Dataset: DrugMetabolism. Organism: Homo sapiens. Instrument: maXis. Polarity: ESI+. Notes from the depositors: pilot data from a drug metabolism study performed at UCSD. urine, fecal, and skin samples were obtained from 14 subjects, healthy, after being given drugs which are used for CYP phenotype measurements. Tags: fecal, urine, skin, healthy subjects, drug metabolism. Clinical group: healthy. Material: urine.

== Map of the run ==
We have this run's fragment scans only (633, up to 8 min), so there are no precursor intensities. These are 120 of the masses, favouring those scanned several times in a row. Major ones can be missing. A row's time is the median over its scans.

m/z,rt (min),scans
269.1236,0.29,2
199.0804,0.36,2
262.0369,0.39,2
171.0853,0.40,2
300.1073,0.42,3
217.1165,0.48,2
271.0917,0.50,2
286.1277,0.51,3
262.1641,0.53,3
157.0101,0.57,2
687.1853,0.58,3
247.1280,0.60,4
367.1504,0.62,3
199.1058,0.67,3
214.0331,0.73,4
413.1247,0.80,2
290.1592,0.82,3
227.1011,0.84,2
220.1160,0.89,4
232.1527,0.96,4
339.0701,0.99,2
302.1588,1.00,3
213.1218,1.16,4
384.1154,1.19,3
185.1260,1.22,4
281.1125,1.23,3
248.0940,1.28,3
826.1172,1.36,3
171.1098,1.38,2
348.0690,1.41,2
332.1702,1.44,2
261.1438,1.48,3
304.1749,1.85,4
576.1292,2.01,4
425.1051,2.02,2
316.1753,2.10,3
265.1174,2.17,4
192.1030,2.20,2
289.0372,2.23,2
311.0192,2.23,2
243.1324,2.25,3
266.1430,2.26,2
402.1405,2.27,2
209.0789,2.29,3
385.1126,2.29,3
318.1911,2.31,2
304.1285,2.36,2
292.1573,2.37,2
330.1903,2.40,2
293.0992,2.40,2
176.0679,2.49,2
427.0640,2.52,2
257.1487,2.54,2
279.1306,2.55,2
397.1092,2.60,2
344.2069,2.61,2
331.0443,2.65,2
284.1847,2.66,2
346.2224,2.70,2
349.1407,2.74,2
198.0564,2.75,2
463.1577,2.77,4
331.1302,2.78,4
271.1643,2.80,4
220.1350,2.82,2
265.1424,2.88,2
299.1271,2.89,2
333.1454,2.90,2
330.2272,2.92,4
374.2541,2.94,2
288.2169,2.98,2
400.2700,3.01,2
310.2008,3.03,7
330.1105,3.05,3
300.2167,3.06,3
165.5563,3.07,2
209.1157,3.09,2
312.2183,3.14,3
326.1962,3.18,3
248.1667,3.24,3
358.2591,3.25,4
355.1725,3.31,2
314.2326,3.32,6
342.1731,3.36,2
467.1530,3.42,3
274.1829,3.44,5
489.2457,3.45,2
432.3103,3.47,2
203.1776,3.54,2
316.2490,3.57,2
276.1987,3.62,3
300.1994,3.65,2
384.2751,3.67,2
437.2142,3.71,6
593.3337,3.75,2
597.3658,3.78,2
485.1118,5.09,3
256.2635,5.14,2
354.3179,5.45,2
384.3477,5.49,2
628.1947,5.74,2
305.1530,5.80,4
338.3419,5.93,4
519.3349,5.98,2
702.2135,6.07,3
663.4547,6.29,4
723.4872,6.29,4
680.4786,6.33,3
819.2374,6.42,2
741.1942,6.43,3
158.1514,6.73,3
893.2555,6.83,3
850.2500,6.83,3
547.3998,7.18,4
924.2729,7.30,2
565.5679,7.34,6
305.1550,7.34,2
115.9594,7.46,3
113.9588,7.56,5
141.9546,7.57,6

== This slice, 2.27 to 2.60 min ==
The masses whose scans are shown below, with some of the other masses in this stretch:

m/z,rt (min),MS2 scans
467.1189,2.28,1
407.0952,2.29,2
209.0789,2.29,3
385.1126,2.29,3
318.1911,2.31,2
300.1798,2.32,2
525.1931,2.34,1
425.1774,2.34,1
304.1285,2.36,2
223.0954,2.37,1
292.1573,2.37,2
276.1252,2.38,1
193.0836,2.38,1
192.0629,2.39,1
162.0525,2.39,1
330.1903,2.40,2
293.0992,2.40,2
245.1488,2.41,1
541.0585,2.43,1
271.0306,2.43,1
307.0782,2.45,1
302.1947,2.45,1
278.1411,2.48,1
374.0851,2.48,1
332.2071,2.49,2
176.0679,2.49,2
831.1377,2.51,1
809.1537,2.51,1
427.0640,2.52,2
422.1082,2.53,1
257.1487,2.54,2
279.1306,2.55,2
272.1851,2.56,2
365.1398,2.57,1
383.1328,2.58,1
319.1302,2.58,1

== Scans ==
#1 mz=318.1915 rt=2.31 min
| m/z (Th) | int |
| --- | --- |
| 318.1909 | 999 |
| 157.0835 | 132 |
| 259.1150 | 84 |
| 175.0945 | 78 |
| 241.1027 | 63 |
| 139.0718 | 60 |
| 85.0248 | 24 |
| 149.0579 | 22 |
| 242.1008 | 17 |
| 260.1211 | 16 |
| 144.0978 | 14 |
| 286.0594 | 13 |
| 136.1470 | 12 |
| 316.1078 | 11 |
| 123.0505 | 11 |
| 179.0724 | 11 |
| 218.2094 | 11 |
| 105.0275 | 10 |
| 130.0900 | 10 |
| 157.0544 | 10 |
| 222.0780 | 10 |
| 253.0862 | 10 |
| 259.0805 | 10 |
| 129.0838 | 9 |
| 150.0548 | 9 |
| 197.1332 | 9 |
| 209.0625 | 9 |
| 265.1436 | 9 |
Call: Ion formula probably C15H28NO6+. Confidence 0.85.
Annotated peaks: 149.0579 C9H9O2+; 150.0548 C8H8NO2+; 157.0835 C8H13O3+; 175.0945 C8H15O4+; 218.2094 C12H28NO2+ (loss of C3O4); 259.1150 C12H19O6+ (loss of C3H9N); 265.1436 C15H21O4+ (loss of 2 H2O + NH3); 318.1909 C15H28NO6+ precursor

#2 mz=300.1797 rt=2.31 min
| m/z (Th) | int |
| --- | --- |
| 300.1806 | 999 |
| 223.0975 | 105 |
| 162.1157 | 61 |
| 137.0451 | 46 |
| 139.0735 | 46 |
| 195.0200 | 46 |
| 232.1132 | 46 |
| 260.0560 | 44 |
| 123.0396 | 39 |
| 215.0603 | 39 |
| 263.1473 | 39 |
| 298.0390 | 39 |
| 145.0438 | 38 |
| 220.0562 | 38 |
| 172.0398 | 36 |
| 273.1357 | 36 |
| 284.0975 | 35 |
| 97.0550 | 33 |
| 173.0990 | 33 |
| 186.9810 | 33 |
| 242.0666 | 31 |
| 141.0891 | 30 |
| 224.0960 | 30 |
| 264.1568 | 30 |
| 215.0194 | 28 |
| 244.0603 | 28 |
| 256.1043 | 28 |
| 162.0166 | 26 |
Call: Ion formula probably C15H26NO5+. This ion alone may not settle the call.

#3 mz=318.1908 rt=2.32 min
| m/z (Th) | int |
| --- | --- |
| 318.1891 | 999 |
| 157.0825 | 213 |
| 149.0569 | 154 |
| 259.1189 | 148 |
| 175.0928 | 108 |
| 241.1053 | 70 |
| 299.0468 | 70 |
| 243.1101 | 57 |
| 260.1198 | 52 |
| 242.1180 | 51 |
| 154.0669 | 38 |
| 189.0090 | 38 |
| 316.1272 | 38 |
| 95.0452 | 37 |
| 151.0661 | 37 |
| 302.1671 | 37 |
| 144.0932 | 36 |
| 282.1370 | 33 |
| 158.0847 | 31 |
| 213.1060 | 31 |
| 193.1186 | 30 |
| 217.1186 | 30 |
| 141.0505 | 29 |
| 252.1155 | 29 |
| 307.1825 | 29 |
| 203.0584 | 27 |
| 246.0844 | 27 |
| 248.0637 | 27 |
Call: Ion formula probably C15H28NO6+. A better scan would help confirm this.

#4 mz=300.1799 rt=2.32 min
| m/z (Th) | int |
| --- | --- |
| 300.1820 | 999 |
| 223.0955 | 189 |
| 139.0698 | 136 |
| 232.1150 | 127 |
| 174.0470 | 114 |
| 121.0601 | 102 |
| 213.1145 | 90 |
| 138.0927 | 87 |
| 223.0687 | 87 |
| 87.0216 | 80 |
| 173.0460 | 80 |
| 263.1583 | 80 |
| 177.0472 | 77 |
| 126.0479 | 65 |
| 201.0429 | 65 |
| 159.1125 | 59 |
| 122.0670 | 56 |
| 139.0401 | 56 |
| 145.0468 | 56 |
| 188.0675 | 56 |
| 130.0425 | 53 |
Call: Ion formula probably C15H26NO5+. This ion alone may not settle the call.

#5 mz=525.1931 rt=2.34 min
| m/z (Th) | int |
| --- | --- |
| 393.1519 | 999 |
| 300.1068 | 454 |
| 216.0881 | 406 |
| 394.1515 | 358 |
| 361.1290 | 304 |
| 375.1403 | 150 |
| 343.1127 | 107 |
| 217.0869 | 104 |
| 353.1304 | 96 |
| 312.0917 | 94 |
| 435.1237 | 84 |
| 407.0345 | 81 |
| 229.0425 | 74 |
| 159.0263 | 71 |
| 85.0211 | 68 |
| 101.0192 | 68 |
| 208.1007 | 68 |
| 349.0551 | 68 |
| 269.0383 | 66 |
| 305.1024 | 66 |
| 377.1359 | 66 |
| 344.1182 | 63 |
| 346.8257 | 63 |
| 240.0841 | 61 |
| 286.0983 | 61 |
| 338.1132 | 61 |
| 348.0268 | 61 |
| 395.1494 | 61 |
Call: C21H29N6O10+; most likely C21H28N6O10 as [M+H]+. No structure assigned. Confidence 0.74.
Annotated peaks: 216.0881 C10H10N5O+; 338.1132 C18H16N3O4+; 344.1182 C12H18N5O7+; 349.0551 C16H13O9+; 395.1494 C12H23N6O9+; 435.1237 C17H19N6O8+ (loss of C4H10O2)
Structure candidates for C21H28N6O10 [M+H]+, most likely first: COC(=O)NC(C(=O)OC)C(O)Cc1c(C)nc2n(C)c3c(ncn3C3OC(CO)C(O)C3O)c(=O)n12 0.39; COC(=O)NC(CCc1c(CO)nc2n(C)c3c(ncn3C3OC(CO)C(O)C3O)c(=O)n12)C(=O)OC (in silico) 0.07; other 0.54

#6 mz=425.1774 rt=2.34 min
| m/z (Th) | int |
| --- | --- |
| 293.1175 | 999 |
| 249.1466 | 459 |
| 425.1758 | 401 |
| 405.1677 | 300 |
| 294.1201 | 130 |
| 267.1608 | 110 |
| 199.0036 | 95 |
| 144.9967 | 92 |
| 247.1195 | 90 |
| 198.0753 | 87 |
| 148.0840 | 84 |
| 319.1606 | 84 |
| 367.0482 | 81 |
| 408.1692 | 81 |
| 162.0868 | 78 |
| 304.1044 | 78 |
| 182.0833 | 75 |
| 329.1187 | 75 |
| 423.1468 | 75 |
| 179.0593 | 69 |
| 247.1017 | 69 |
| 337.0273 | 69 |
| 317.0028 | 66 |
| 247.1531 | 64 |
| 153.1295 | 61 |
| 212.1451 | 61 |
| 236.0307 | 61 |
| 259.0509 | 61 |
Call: Mass differences fit HF to 405.1677, C6H8O6 to 249.1466. Formula: undetermined. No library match.

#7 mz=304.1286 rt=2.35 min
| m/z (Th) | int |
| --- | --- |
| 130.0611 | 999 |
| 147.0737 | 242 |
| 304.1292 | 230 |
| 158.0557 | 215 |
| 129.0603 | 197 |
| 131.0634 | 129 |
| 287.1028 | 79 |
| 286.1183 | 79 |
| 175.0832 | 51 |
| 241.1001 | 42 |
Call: Tentatively indol-3-ylacetylglutamine, NC(=O)CCC(NC(=O)Cc1c[nH]c2ccccc12)C(=O)O (C15H17N3O4, [M+H]+). Confidence 0.66. Class: Carboxylic acids and derivatives.
Annotated peaks: 130.0611 C4H8N3O2+; 158.0557 C5H8N3O3+; 286.1183 C15H16N3O3+ (loss of H2O); 287.1028 C15H15N2O4+ (loss of NH3); 304.1292 C15H18N3O4+ precursor
Structure candidates for C15H17N3O4 [M+H]+, most likely first: indol-3-ylacetylglutamine, NC(=O)CCC(NC(=O)Cc1c[nH]c2ccccc12)C(=O)O 0.66; NC(=O)CCC(NC(=O)Cc1cc2ccccc2[nH]1)C(=O)O 0.05; other 0.29

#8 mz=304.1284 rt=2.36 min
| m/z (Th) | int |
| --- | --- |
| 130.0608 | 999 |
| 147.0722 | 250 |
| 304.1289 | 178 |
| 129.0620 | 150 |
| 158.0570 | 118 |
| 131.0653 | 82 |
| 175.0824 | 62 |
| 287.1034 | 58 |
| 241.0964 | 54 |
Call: Tentatively indol-3-ylacetylglutamine, NC(=O)CCC(NC(=O)Cc1c[nH]c2ccccc12)C(=O)O (C15H17N3O4, [M+H]+). Confidence 0.66.
Annotated peaks: 130.0608 C4H8N3O2+; 241.0964 C14H13N2O2+ (loss of CH5NO2); 287.1034 C15H15N2O4+ (loss of NH3); 304.1289 C15H18N3O4+ precursor
Structure candidates for C15H17N3O4 [M+H]+, most likely first: indol-3-ylacetylglutamine, NC(=O)CCC(NC(=O)Cc1c[nH]c2ccccc12)C(=O)O 0.66; NC(=O)CCC(NC(=O)Cc1cc2ccccc2[nH]1)C(=O)O 0.05; other 0.29

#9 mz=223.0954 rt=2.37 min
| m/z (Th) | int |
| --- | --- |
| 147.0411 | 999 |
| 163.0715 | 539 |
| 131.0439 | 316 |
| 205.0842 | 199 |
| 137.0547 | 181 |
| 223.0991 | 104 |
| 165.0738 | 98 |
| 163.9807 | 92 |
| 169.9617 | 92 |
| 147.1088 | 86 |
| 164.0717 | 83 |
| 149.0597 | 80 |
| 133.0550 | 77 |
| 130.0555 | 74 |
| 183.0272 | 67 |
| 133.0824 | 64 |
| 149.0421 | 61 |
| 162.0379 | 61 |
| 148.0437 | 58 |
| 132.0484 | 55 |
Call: Composition C12H15O4+; not identified further. A better scan would help confirm this. Much of the strong signal is not assigned to this ion.

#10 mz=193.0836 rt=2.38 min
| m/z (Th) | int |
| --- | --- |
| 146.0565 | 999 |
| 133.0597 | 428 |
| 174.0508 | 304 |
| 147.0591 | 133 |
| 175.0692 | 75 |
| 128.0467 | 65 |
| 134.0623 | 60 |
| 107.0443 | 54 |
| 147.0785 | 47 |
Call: Ion formula probably C11H13O3+. A better scan would help confirm this. Much of the strong signal is not assigned to this ion.

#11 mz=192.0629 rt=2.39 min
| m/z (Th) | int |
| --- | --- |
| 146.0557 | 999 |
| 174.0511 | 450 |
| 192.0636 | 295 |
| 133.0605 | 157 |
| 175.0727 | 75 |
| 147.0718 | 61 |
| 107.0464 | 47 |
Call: Mass differences fit H2O to 174.0511, CH2O2 to 146.0557. Tentative formulas, best first: C8H11NNaO3+ 0.26. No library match.

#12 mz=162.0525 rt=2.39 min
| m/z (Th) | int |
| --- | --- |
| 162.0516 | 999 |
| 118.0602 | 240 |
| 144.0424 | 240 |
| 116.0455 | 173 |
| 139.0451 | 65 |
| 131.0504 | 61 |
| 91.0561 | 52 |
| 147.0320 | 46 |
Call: Mass differences fit H2O to 144.0424, CH2O2 to 116.0455. Formula: undetermined. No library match.

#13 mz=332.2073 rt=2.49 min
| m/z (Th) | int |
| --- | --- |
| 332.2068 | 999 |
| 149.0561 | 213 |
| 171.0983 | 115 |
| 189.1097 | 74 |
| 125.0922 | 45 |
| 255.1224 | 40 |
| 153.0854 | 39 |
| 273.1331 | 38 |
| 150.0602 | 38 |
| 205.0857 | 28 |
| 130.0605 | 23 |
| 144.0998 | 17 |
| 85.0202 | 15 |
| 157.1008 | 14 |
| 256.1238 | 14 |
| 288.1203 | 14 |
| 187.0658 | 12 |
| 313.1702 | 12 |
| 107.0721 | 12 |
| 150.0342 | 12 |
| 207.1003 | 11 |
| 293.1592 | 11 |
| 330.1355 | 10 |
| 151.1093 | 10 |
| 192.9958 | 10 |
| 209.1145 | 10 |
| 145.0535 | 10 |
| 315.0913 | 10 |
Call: Ion formula probably C16H30NO6+.

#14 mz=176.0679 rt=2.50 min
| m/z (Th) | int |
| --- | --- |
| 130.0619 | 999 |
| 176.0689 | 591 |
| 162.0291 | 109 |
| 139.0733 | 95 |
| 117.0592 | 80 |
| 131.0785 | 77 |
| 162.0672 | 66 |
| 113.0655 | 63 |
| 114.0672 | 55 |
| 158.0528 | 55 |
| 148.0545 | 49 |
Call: Ion formula probably C8H11NNaO2+. Confidence 0.65.
Annotated peaks: 130.0619 C7H9NNa+ (loss of CH2O2); 139.0733 C8H11O2+ (loss of NNa); 176.0689 C8H11NNaO2+ precursor
Structure candidates for C8H11NO2 [M+Na]+, most likely first: ethyl 2-(1H-pyrrol-2-yl)acetate, CCOC(=O)Cc1ccc[nH]1 0.17; other 0.83

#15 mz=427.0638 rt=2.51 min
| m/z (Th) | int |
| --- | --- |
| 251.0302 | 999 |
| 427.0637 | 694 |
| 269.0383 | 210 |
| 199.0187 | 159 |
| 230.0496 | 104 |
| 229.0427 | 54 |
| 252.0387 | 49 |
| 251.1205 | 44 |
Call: C19H16NaO10+; most likely C19H16O10 as [M+Na]+. No structure assigned. Confidence 0.95.
Annotated peaks: 251.0302 C13H8NaO4+; 269.0383 C13H10NaO5+; 427.0637 C19H16NaO10+ precursor
Structure candidates for C19H16O10 [M+Na]+, most likely first: urolithin A 8-O-glucuronide, O=C(O)C1OC(Oc2ccc3c(c2)c(=O)oc2cc(O)ccc23)C(O)C(O)C1O 0.07; O=C(O)C1OC(Oc2ccc3c(c2)oc(=O)c2cc(O)ccc23)C(O)C(O)C1O 0.06; O=C(O)C1OC(Oc2ccc3c(c2)oc(=O)c2ccc(O)cc23)C(O)C(O)C1O 0.03; O=C(O)C1OC(Oc2ccc3c(=O)oc4cc(O)ccc4c3c2)C(O)C(O)C1O 0.03; other 0.81

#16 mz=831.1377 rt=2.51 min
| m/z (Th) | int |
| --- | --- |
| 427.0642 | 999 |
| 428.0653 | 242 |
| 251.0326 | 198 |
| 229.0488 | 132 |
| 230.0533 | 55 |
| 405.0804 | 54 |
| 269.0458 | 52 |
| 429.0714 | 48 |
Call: Appears at about the same time as scan 15, and together they fit one molecule, C19H16O10, as [M+Na]+ there and [2M+Na]+ here. [2M+Na]+ of C19H16O10; a weak lead is O=C(O)C1OC(Oc2ccc3c(=O)oc4cc(O)ccc4c3c2)C(O)C(O)C1O or something close to it. This ion alone may not settle the call. Confidence 0.50.
Annotated peaks: 229.0488 C13H9O4+

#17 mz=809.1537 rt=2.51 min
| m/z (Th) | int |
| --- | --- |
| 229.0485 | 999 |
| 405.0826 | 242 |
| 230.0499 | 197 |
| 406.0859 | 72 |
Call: Elutes with scan 16, and the two masses fit one molecule, C19H16O10, as [2M+Na]+ there and [2M+H]+ here. The ion is then C38H33O20+.
Annotated peaks: 229.0485 C13H9O4+

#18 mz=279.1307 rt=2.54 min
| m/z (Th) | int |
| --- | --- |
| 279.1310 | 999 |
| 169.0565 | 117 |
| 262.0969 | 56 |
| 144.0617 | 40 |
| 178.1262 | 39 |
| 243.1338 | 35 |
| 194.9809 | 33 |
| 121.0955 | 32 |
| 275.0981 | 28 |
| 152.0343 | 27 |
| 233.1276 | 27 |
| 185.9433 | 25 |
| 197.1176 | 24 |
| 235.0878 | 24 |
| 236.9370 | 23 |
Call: C12H20N2NaO4+; most likely C12H20N2O4 as [M+Na]+. No structure assigned. This ion alone may not settle the call. Confidence 0.77.
Annotated peaks: 121.0955 C4H13N2O2+; 144.0617 C4H11NNaO3+; 152.0343 C7H6NO3+; 169.0565 C5H10N2NaO3+; 197.1176 C11H17O3+ (loss of CH3N2NaO); 243.1338 C11H19N2O4+ (loss of CHNa); 279.1310 C12H20N2NaO4+ precursor

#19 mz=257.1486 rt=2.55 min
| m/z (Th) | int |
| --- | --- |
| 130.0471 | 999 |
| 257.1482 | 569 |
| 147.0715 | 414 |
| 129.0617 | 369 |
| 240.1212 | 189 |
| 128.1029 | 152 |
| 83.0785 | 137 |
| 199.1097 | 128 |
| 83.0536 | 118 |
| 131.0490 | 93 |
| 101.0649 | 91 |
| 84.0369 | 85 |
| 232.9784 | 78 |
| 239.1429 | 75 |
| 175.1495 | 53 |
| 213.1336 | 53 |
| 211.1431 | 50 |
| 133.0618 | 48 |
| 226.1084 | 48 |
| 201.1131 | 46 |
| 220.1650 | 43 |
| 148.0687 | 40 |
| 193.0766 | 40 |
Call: Elutes with scan 18, and the two masses fit one molecule, C12H20N2O4, as [M+Na]+ there and [M+H]+ here. That would make the ion C12H21N2O4+.

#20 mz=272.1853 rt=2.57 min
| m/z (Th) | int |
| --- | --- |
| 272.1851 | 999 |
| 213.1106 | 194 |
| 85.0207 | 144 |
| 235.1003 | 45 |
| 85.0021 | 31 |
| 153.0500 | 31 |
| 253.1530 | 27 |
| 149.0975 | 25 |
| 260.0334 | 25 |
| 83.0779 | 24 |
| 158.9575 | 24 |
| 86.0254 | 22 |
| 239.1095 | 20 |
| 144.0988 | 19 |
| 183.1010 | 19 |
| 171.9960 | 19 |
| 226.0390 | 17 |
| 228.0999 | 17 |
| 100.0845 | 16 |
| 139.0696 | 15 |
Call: Composition C14H26NO4+; not identified further. A better scan would help confirm this.

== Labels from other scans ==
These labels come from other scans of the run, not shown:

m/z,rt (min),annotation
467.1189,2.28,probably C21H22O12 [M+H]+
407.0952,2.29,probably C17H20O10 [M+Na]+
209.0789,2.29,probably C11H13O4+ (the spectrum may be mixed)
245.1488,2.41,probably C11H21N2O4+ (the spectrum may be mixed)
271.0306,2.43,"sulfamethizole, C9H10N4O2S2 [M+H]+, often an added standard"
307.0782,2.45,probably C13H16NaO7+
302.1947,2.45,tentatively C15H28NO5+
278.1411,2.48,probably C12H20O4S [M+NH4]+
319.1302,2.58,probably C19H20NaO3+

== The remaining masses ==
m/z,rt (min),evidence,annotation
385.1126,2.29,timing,probably [M+H]+ of the molecule that gives 407.0952 (C17H20O10)
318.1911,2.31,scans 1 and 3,tentatively C15H28NO6+
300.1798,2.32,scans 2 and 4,tentatively C15H26NO5+
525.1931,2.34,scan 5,probably C21H28N6O10 [M+H]+
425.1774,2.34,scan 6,unknown
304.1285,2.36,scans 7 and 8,"tentatively indol-3-ylacetylglutamine, C15H17N3O4 [M+H]+"
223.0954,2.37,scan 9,probably C12H15O4+ (the spectrum may be mixed)
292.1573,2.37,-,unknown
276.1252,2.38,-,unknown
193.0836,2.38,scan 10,tentatively C11H13O3+ (the spectrum may be mixed)
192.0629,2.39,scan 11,unknown
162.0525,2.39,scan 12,unknown
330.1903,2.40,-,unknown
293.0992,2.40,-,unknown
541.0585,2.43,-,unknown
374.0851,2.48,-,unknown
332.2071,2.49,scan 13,tentatively C16H30NO6+
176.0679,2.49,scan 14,tentatively C8H11NNaO2+
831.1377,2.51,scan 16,"tentatively O=C(O)C1OC(Oc2ccc3c(=O)oc4cc(O)ccc4c3c2)C(O)C(O)C1O or an isomer, C19H16O10 [2M+Na]+"
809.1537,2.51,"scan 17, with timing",probably [2M+H]+ of the molecule that gives 831.1377 (C19H16O10)
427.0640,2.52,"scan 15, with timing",probably [M+Na]+ of the molecule that gives 831.1377 (C19H16O10)
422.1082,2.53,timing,probably [M+NH4]+ of the molecule that gives 831.1377 (C19H16O10)
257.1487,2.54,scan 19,probably C12H20N2O4 [M+H]+ (the spectrum may be mixed)
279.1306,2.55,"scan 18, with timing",probably [M+Na]+ of the molecule that gives 257.1487 (C12H20N2O4)
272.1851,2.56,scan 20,probably C14H26NO4+
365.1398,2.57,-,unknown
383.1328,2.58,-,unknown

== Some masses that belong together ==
- At 2.29 min, 2 masses probably come from one molecule, C17H20O10: 407.0952 [M+Na]+ and 385.1126 [M+H]+.
- At 2.51 min, 4 masses probably come from one molecule, tentatively O=C(O)C1OC(Oc2ccc3c(=O)oc4cc(O)ccc4c3c2)C(O)C(O)C1O or an isomer (C19H16O10): 831.1377 [2M+Na]+, 427.0640 [M+Na]+, 422.1082 [M+NH4]+ and 809.1537 [2M+H]+.
- At 2.54 min, 2 masses probably come from one molecule, C12H20N2O4: 257.1487 [M+H]+ and 279.1306 [M+Na]+.